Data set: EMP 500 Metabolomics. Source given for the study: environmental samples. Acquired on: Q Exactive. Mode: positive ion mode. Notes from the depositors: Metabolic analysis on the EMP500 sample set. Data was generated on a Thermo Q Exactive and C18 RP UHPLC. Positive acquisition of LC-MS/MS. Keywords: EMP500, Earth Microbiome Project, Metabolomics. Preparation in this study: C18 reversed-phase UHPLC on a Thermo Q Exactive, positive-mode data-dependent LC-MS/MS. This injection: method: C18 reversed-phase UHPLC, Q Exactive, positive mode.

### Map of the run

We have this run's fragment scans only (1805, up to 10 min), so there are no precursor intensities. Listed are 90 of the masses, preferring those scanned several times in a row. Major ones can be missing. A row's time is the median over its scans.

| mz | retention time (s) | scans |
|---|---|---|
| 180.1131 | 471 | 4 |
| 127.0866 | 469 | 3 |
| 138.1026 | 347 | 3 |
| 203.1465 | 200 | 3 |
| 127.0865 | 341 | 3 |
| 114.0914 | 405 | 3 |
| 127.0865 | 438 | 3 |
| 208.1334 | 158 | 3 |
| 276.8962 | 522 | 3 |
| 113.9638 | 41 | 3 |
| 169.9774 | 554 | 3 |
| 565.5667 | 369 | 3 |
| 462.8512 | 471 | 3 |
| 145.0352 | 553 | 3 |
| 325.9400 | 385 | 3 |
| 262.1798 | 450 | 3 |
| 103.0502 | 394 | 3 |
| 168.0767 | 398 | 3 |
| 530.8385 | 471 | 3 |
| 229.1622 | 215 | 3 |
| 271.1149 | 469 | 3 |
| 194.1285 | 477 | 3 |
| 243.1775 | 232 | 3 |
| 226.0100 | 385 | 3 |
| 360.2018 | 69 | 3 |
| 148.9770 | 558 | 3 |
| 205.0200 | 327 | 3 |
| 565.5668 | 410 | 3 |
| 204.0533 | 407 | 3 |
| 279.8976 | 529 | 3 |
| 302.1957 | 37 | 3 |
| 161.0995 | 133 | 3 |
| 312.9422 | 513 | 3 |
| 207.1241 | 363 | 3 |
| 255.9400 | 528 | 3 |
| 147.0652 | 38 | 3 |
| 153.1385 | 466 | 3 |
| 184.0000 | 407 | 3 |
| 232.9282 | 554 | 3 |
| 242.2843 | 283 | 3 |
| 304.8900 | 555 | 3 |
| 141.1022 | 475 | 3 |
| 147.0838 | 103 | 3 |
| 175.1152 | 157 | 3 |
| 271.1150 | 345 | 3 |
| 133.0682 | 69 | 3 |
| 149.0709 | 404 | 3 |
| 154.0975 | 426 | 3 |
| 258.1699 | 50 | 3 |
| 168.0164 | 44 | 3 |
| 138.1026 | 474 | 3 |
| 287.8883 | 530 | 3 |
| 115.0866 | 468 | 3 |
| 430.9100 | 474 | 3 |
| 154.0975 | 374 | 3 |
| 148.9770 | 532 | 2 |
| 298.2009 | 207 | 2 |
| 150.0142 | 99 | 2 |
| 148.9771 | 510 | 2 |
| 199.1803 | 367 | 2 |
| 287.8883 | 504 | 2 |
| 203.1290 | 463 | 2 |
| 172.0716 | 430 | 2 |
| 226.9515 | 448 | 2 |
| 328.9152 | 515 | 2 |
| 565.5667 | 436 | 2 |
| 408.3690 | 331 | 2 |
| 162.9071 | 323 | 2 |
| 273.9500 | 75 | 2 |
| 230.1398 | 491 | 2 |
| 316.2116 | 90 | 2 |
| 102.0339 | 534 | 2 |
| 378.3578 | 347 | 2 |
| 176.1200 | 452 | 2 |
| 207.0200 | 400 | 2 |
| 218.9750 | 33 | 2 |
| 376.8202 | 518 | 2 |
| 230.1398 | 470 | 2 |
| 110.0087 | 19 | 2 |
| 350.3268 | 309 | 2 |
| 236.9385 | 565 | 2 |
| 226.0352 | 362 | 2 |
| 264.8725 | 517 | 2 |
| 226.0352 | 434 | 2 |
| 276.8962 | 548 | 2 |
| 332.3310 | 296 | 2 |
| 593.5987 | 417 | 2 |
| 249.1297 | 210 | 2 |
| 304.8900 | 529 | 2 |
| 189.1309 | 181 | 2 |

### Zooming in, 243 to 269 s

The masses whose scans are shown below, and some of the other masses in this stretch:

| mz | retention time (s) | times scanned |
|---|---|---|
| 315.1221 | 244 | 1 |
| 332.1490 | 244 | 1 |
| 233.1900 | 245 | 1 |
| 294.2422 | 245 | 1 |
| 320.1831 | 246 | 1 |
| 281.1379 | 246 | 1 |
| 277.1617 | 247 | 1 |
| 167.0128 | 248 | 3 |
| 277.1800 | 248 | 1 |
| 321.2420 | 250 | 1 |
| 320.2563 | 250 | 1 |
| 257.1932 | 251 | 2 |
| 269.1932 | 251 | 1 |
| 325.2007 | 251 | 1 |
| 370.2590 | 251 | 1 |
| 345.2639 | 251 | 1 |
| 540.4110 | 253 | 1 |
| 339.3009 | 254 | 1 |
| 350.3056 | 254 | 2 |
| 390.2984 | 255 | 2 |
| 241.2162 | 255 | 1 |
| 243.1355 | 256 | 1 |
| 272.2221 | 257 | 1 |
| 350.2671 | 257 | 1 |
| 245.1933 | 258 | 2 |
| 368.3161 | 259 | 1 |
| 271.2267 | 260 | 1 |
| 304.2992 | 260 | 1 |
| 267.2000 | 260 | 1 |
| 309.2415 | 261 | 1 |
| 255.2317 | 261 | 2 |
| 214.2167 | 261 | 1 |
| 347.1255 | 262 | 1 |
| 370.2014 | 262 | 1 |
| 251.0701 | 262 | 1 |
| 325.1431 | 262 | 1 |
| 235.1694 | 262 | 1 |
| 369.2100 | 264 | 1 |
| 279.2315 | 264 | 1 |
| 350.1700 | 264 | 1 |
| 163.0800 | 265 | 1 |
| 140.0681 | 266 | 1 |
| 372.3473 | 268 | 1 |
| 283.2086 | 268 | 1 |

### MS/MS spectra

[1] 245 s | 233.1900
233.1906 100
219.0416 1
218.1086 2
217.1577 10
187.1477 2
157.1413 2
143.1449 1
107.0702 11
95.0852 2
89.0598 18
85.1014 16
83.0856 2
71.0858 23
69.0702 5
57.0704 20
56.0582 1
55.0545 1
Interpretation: Tentative composition C16H25O+.
Peak formulas, by exact mass: 55.0545 C4H7+ | 57.0704 C4H9+ | 69.0702 C5H9+ | 71.0858 C5H11+ | 83.0856 C6H11+ | 85.1014 C6H13+ | 95.0852 C7H11+ | 187.1477 C14H19+ (C2H6O lost) | 217.1577 C15H21O+ (CH4 lost) | 233.1906 C16H25O+ (precursor)
Possible structures for C16H24O [M+H]+ (probability): 0.10 1-(3,5-ditert-butylphenyl)ethanone, CC(=O)c1cc(C(C)(C)C)cc(C(C)(C)C)c1 | 0.90 other

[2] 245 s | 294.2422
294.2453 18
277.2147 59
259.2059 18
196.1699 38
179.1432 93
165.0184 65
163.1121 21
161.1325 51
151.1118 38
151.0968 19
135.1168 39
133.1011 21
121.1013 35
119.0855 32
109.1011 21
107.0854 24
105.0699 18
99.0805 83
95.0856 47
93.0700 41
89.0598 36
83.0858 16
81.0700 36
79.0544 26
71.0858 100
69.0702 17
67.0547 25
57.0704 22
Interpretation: Tentatively the lipid FA 18:3;O amide (C18H31NO2, [M+H]+).
Peak formulas, by exact mass: 57.0704 C4H9+ | 67.0547 C5H7+ | 69.0702 C5H9+ | 71.0858 C5H11+ | 79.0544 C6H7+ | 81.0700 C6H9+ | 83.0858 C6H11+ | 93.0700 C7H9+ | 95.0856 C7H11+ | 99.0805 C6H11O+ | 105.0699 C8H9+ | 107.0854 C8H11+ | 109.1011 C8H13+ | 119.0855 C9H11+ | 121.1013 C9H13+ | 133.1011 C10H13+ | 135.1168 C10H15+ | 151.1118 C10H15O+ | 161.1325 C12H17+ | 163.1121 C11H15O+ | 179.1432 C12H19O+ | 196.1699 C12H22NO+ (C6H10O lost) | 259.2059 C18H27O+ (H2O + NH3 lost) | 294.2453 C18H32NO2+ (precursor)

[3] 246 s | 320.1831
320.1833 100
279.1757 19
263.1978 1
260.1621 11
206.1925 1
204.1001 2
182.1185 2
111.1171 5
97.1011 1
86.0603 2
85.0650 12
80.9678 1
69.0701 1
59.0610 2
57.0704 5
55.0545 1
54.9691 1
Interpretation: C16H27NNaO4+; most likely C16H27NO4 as [M+Na]+. No structure assigned. This ion alone may not settle the call.
Peak formulas, by exact mass: 55.0545 C4H7+ | 57.0704 C4H9+ | 69.0701 C5H9+ | 85.0650 C5H9O+ | 86.0603 C4H8NO+ | 97.1011 C7H13+ | 111.1171 C8H15+ | 182.1185 C10H16NO2+ | 204.1001 C10H15NNaO2+ | 260.1621 C14H23NNaO2+ (C2H4O2 lost) | 320.1833 C16H27NNaO4+ (precursor)

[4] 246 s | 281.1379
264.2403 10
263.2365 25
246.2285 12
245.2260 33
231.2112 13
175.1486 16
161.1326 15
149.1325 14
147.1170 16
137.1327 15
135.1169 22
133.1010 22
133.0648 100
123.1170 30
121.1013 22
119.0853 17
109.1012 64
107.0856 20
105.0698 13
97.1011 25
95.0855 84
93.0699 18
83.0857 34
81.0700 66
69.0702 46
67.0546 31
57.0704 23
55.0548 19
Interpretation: Composition C15H21O5+; not identified further.
Peak formulas, by exact mass: 55.0548 C4H7+ | 57.0704 C4H9+ | 67.0546 C5H7+ | 69.0702 C5H9+ | 81.0700 C6H9+ | 83.0857 C6H11+ | 93.0699 C7H9+ | 95.0855 C7H11+ | 97.1011 C7H13+ | 105.0698 C8H9+ | 107.0856 C8H11+ | 109.1012 C8H13+ | 119.0853 C9H11+ | 121.1013 C9H13+ | 123.1170 C9H15+ | 133.0648 C9H9O+ | 133.1010 C10H13+ | 135.1169 C10H15+ | 137.1327 C10H17+ | 147.1170 C11H15+ | 149.1325 C11H17+ | 161.1326 C12H17+ | 175.1486 C13H19+

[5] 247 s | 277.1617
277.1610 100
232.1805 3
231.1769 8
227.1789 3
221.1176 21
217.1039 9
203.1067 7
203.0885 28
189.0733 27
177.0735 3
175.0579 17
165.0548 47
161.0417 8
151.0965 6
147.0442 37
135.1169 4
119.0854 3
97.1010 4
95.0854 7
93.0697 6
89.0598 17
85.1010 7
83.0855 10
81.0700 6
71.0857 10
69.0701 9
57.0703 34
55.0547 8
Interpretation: Fragments with one fitting formula: 135.1169 C10H15+, 119.0854 C9H11+, 97.1010 C7H13+, 95.0854 C7H11+, 93.0697 C7H9+, 85.1010 C6H13+, 83.0855 C6H11+, 81.0700 C6H9+, 71.0857 C5H11+, 69.0701 C5H9+, 57.0703 C4H9+, 55.0547 C4H7+.

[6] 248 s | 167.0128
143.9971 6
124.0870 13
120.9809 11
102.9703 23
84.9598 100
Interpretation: Probably not a sample metabolite as such: calcium adduct ion, CaC5H7N2O2+.

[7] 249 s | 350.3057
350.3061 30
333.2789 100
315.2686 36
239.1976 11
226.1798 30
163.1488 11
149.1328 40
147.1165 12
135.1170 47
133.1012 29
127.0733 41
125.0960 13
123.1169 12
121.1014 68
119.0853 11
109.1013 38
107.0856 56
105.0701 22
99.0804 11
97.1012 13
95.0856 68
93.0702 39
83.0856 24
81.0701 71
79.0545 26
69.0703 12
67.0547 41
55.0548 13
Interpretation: Composition C22H40NO2+; not identified further.
Peak formulas, by exact mass: 55.0548 C4H7+ | 67.0547 C5H7+ | 69.0703 C5H9+ | 79.0545 C6H7+ | 81.0701 C6H9+ | 83.0856 C6H11+ | 93.0702 C7H9+ | 95.0856 C7H11+ | 97.1012 C7H13+ | 99.0804 C6H11O+ | 105.0701 C8H9+ | 107.0856 C8H11+ | 109.1013 C8H13+ | 119.0853 C9H11+ | 121.1014 C9H13+ | 123.1169 C9H15+ | 125.0960 C8H13O+ | 133.1012 C10H13+ | 135.1170 C10H15+ | 147.1165 C11H15+ | 149.1328 C11H17+ | 163.1488 C12H19+ | 226.1798 C13H24NO2+ | 315.2686 C22H35O+ (H2O + NH3 lost) | 333.2789 C22H37O2+ (NH3 lost) | 350.3061 C22H40NO2+ (precursor)

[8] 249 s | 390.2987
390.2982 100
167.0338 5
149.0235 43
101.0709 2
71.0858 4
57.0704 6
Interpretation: Tentative composition C24H40NO3+.
Peak formulas, by exact mass: 57.0704 C4H9+ | 71.0858 C5H11+ | 149.0235 C8H5O3+ | 390.2982 C24H40NO3+ (precursor)

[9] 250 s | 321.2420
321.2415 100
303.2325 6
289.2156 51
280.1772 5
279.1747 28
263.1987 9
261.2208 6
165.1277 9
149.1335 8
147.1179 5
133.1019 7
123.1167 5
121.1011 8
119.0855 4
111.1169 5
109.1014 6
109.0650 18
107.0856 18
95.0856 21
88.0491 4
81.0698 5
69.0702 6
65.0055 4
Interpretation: C20H33O3+; most likely C20H32O3 as [M+H]+. No structure assigned.
Peak formulas, by exact mass: 69.0702 C5H9+ | 81.0698 C6H9+ | 95.0856 C7H11+ | 107.0856 C8H11+ | 109.0650 C7H9O+ | 109.1014 C8H13+ | 111.1169 C8H15+ | 119.0855 C9H11+ | 121.1011 C9H13+ | 123.1167 C9H15+ | 133.1019 C10H13+ | 147.1179 C11H15+ | 149.1335 C11H17+ | 165.1277 C11H17O+ | 261.2208 C18H29O+ (C2H4O2 lost) | 289.2156 C19H29O2+ (CH4O lost) | 303.2325 C20H31O2+ (H2O lost) | 321.2415 C20H33O3+ (precursor)
Possible structures for C20H32O3 [M+H]+ (probability): 0.20 CC1(O)CC23CCC4C(C)(C(=O)O)CCCC4(C)C2CCC1C3 | 0.14 CC1(C(=O)O)CCCC2(C)C3CCC4CC3(CCC12)CC4CO | 0.10 CC1(C(=O)O)CCCC2(C)C3CCC4(CO)CCC3(CCC12)C4 | 0.04 CC12CCC3C(CCC4C(C)(C(=O)O)CCCC34C)(CC1O)C2 | 0.03 CC1(O)CC23CCC4C5(C)CCCC4(C(O)OC5)C2CCC1C3 | 0.49 other

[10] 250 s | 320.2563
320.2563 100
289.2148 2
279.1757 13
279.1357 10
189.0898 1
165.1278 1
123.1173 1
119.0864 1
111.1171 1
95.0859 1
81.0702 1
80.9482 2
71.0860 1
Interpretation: Neutral losses: CH5N to 289.2148. Fragments with one fitting formula: 123.1173 C9H15+, 119.0864 C9H11+, 111.1171 C8H15+, 95.0859 C7H11+, 81.0702 C6H9+, 71.0860 C5H11+.

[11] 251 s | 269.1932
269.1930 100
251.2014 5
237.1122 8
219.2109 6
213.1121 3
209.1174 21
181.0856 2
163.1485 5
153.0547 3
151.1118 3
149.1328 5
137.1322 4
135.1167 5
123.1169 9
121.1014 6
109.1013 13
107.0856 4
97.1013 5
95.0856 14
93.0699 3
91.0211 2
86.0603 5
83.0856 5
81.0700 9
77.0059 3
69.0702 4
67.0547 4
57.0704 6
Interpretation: Fragments with one fitting formula: 163.1485 C12H19+, 149.1328 C11H17+, 137.1322 C10H17+, 135.1167 C10H15+, 123.1169 C9H15+, 121.1014 C9H13+, 109.1013 C8H13+, 107.0856 C8H11+, 97.1013 C7H13+, 95.0856 C7H11+, 93.0699 C7H9+, 86.0603 C4H8NO+, 83.0856 C6H11+, 81.0700 C6H9+, 69.0702 C5H9+, 67.0547 C5H7+, 57.0704 C4H9+.

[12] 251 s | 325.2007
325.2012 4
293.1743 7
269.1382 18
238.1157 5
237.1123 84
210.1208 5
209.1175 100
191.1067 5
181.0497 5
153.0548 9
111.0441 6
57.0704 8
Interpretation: C18H29O5+; most likely C18H28O5 as [M+H]+. No structure assigned.
Peak formulas, by exact mass: 57.0704 C4H9+ | 111.0441 C6H7O2+ | 153.0548 C8H9O3+ | 181.0497 C9H9O4+ | 191.1067 C12H15O2+ | 209.1175 C12H17O3+ | 237.1123 C13H17O4+ (C5H12O lost) | 269.1382 C14H21O5+ (C4H8 lost) | 293.1743 C17H25O4+ (CH4O lost) | 325.2012 C18H29O5+ (precursor)

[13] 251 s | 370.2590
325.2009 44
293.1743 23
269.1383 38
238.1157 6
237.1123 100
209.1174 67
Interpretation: Tentative composition C20H36NO5+.
Peak formulas, by exact mass: 209.1174 C12H17O3+ | 269.1383 C14H21O5+ | 293.1743 C17H25O4+ | 325.2009 C18H29O5+ (C2H7N lost)

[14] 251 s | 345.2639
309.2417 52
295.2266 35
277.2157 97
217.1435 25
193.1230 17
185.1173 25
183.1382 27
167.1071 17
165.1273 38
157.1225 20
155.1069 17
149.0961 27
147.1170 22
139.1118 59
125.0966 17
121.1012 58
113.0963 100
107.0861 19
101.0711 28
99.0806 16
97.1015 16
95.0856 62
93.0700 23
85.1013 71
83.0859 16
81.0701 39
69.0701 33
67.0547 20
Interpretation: Tentatively the lipid FA 18:1;O3 methyl ester (C19H36O5, [M+H]+).
Peak formulas, by exact mass: 67.0547 C5H7+ | 69.0701 C5H9+ | 81.0701 C6H9+ | 83.0859 C6H11+ | 85.1013 C6H13+ | 93.0700 C7H9+ | 95.0856 C7H11+ | 97.1015 C7H13+ | 99.0806 C6H11O+ | 107.0861 C8H11+ | 113.0963 C7H13O+ | 121.1012 C9H13+ | 125.0966 C8H13O+ | 139.1118 C9H15O+ | 147.1170 C11H15+ | 149.0961 C10H13O+ | 155.1069 C9H15O2+ | 157.1225 C9H17O2+ | 165.1273 C11H17O+ | 167.1071 C10H15O2+ | 183.1382 C11H19O2+ | 185.1173 C10H17O3+ | 217.1435 C11H21O4+ | 277.2157 C18H29O2+ | 295.2266 C18H31O3+ | 309.2417 C19H33O3+ (2 H2O lost)

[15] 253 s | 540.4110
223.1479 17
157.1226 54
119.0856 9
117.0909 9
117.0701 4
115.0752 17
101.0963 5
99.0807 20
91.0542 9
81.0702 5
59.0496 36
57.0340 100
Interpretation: C27H58NO9+; most likely C27H54O9 as [M+NH4]+. No structure assigned.
Peak formulas, by exact mass: 57.0340 C3H5O+ | 59.0496 C3H7O+ | 81.0702 C6H9+ | 91.0542 C7H7+ | 99.0807 C6H11O+ | 101.0963 C6H13O+ | 115.0752 C6H11O2+ | 117.0701 C9H9+ | 117.0909 C6H13O2+ | 119.0856 C9H11+ | 157.1226 C9H17O2+ | 223.1479 C17H19+
Possible structures for C27H54O9 [M+NH4]+ (probability): 0.19 C=CCOCC(C)OCC(C)OCC(C)OCC(C)OCC(C)OCC(C)OCC(C)OCC(C)O (in silico) | 0.03 C=CCOC(C)COC(C)COC(C)COC(C)COC(C)COC(C)COC(C)COC(C)CO (in silico) | 0.78 other

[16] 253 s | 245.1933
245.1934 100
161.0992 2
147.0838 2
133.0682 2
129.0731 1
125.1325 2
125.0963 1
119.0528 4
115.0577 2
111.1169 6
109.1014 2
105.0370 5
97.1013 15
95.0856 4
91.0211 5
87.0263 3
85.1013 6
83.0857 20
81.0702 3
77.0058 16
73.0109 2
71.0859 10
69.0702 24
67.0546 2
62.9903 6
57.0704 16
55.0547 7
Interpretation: C14H29OS+; most likely C14H28OS as [M+H]+. No structure assigned.
Peak formulas, by exact mass: 55.0547 C4H7+ | 57.0704 C4H9+ | 62.9903 CH3OS+ | 67.0546 C5H7+ | 69.0702 C5H9+ | 71.0859 C5H11+ | 73.0109 C3H5S+ | 77.0058 C2H5OS+ | 81.0702 C6H9+ | 83.0857 C6H11+ | 85.1013 C6H13+ | 87.0263 C4H7S+ | 91.0211 C3H7OS+ | 95.0856 C7H11+ | 97.1013 C7H13+ | 105.0370 C4H9OS+ | 109.1014 C8H13+ | 111.1169 C8H15+ | 115.0577 C6H11S+ | 119.0528 C5H11OS+ | 125.0963 C8H13O+ | 125.1325 C9H17+ | 129.0731 C7H13S+ | 133.0682 C6H13OS+ | 147.0838 C7H15OS+ (C7H14 lost) | 161.0992 C8H17OS+ (C6H12 lost) | 245.1934 C14H29OS+ (precursor)

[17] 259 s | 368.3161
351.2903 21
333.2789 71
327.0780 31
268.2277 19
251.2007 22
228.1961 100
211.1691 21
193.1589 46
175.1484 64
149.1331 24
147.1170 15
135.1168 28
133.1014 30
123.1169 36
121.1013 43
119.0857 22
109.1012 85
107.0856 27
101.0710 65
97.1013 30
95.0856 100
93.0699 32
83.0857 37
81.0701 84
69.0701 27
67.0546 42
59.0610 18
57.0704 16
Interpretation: Tentatively the lipid FA 20:1 amide of glycine (C22H41NO3, [M+H]+).
Peak formulas, by exact mass: 57.0704 C4H9+ | 67.0546 C5H7+ | 69.0701 C5H9+ | 81.0701 C6H9+ | 83.0857 C6H11+ | 93.0699 C7H9+ | 95.0856 C7H11+ | 97.1013 C7H13+ | 107.0856 C8H11+ | 109.1012 C8H13+ | 119.0857 C9H11+ | 121.1013 C9H13+ | 123.1169 C9H15+ | 133.1014 C10H13+ | 135.1168 C10H15+ | 147.1170 C11H15+ | 149.1331 C11H17+ | 175.1484 C13H19+ | 193.1589 C13H21O+ | 211.1691 C13H23O2+ | 228.1961 C13H26NO2+ | 251.2007 C16H27O2+ | 268.2277 C16H30NO2+ | 333.2789 C22H37O2+ (H2O + NH3 lost) | 351.2903 C22H39O3+ (NH3 lost)

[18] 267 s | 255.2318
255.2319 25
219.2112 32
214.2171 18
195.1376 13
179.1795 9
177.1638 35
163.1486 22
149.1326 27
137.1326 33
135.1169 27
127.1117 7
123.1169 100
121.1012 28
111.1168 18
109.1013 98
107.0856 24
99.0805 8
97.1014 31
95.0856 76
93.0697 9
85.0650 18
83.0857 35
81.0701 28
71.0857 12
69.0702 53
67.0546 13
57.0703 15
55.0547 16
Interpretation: Composition C16H31O2+; not identified further.
Peak formulas, by exact mass: 55.0547 C4H7+ | 57.0703 C4H9+ | 67.0546 C5H7+ | 69.0702 C5H9+ | 71.0857 C5H11+ | 81.0701 C6H9+ | 83.0857 C6H11+ | 85.0650 C5H9O+ | 93.0697 C7H9+ | 95.0856 C7H11+ | 97.1014 C7H13+ | 99.0805 C6H11O+ | 107.0856 C8H11+ | 109.1013 C8H13+ | 111.1168 C8H15+ | 121.1012 C9H13+ | 123.1169 C9H15+ | 127.1117 C8H15O+ | 135.1169 C10H15+ | 137.1326 C10H17+ | 177.1638 C13H21+ | 179.1795 C13H23+ (C3H8O2 lost) | 219.2112 C16H27+ (2 H2O lost) | 255.2319 C16H31O2+ (precursor)

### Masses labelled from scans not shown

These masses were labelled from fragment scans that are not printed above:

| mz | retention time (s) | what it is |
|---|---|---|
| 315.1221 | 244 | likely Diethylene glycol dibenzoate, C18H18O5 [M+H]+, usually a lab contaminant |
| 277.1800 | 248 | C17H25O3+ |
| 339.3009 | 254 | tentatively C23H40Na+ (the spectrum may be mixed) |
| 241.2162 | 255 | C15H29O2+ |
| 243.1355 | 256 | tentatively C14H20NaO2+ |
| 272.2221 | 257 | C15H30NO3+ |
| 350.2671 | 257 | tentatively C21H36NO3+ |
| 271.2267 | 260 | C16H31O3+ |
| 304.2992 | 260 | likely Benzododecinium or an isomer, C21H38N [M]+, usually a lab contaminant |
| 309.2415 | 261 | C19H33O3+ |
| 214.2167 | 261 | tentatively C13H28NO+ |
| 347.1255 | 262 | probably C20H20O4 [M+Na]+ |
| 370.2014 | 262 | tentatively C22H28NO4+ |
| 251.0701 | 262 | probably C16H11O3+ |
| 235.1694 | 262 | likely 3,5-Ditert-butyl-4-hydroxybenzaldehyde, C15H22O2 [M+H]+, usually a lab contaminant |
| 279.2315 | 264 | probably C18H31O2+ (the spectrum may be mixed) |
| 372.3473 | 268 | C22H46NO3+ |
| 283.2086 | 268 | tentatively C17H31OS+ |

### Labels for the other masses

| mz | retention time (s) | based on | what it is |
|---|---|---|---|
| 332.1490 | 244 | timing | probably [M+NH4]+ of the molecule that gives 315.1221 (likely Diethylene glycol dibenzoate), usually a lab contaminant |
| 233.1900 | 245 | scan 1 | tentatively C16H25O+ |
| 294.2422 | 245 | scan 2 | tentatively FA 18:3;O amide, C18H31NO2 [M+H]+ |
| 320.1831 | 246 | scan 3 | probably C16H27NO4 [M+Na]+ |
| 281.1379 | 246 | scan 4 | C15H21O5+ |
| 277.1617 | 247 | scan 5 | not assigned |
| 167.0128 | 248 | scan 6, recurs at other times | probably a calcium adduct ion (perhaps background, or a peak's tail) |
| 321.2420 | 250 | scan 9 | probably C20H32O3 [M+H]+ |
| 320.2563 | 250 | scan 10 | not assigned |
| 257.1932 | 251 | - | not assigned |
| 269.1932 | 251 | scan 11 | not assigned |
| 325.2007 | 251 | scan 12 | probably C18H28O5 [M+H]+ |
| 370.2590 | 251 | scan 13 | tentatively C20H36NO5+ |
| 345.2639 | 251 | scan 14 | tentatively FA 18:1;O3 methyl ester, C19H36O5 [M+H]+ |
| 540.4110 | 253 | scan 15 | probably C27H54O9 [M+NH4]+ |
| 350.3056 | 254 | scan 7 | C22H40NO2+ |
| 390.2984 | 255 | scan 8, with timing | tentatively C24H40NO3+, though it may just be [M+Na]+ of the molecule that gives 368.3161 (tentatively FA 20:1 amide of glycine) |
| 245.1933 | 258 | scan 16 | probably C14H28OS [M+H]+ |
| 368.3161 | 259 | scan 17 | tentatively FA 20:1 amide of glycine, C22H41NO3 [M+H]+ |
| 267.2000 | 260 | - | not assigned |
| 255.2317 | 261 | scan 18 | C16H31O2+ |
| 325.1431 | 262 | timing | probably [M+H]+ of the molecule that gives 347.1255 (C20H20O4) |
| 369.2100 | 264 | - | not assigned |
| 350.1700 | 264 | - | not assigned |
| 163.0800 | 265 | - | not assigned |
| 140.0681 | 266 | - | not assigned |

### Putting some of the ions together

- At 244 s, 2 masses probably come from one molecule, likely Diethylene glycol dibenzoate (C18H18O5), usually a lab contaminant: 315.1221 [M+H]+ and 332.1490 [M+NH4]+.
- At 262 s, 2 masses probably come from one molecule, C20H20O4: 347.1255 [M+Na]+ and 325.1431 [M+H]+.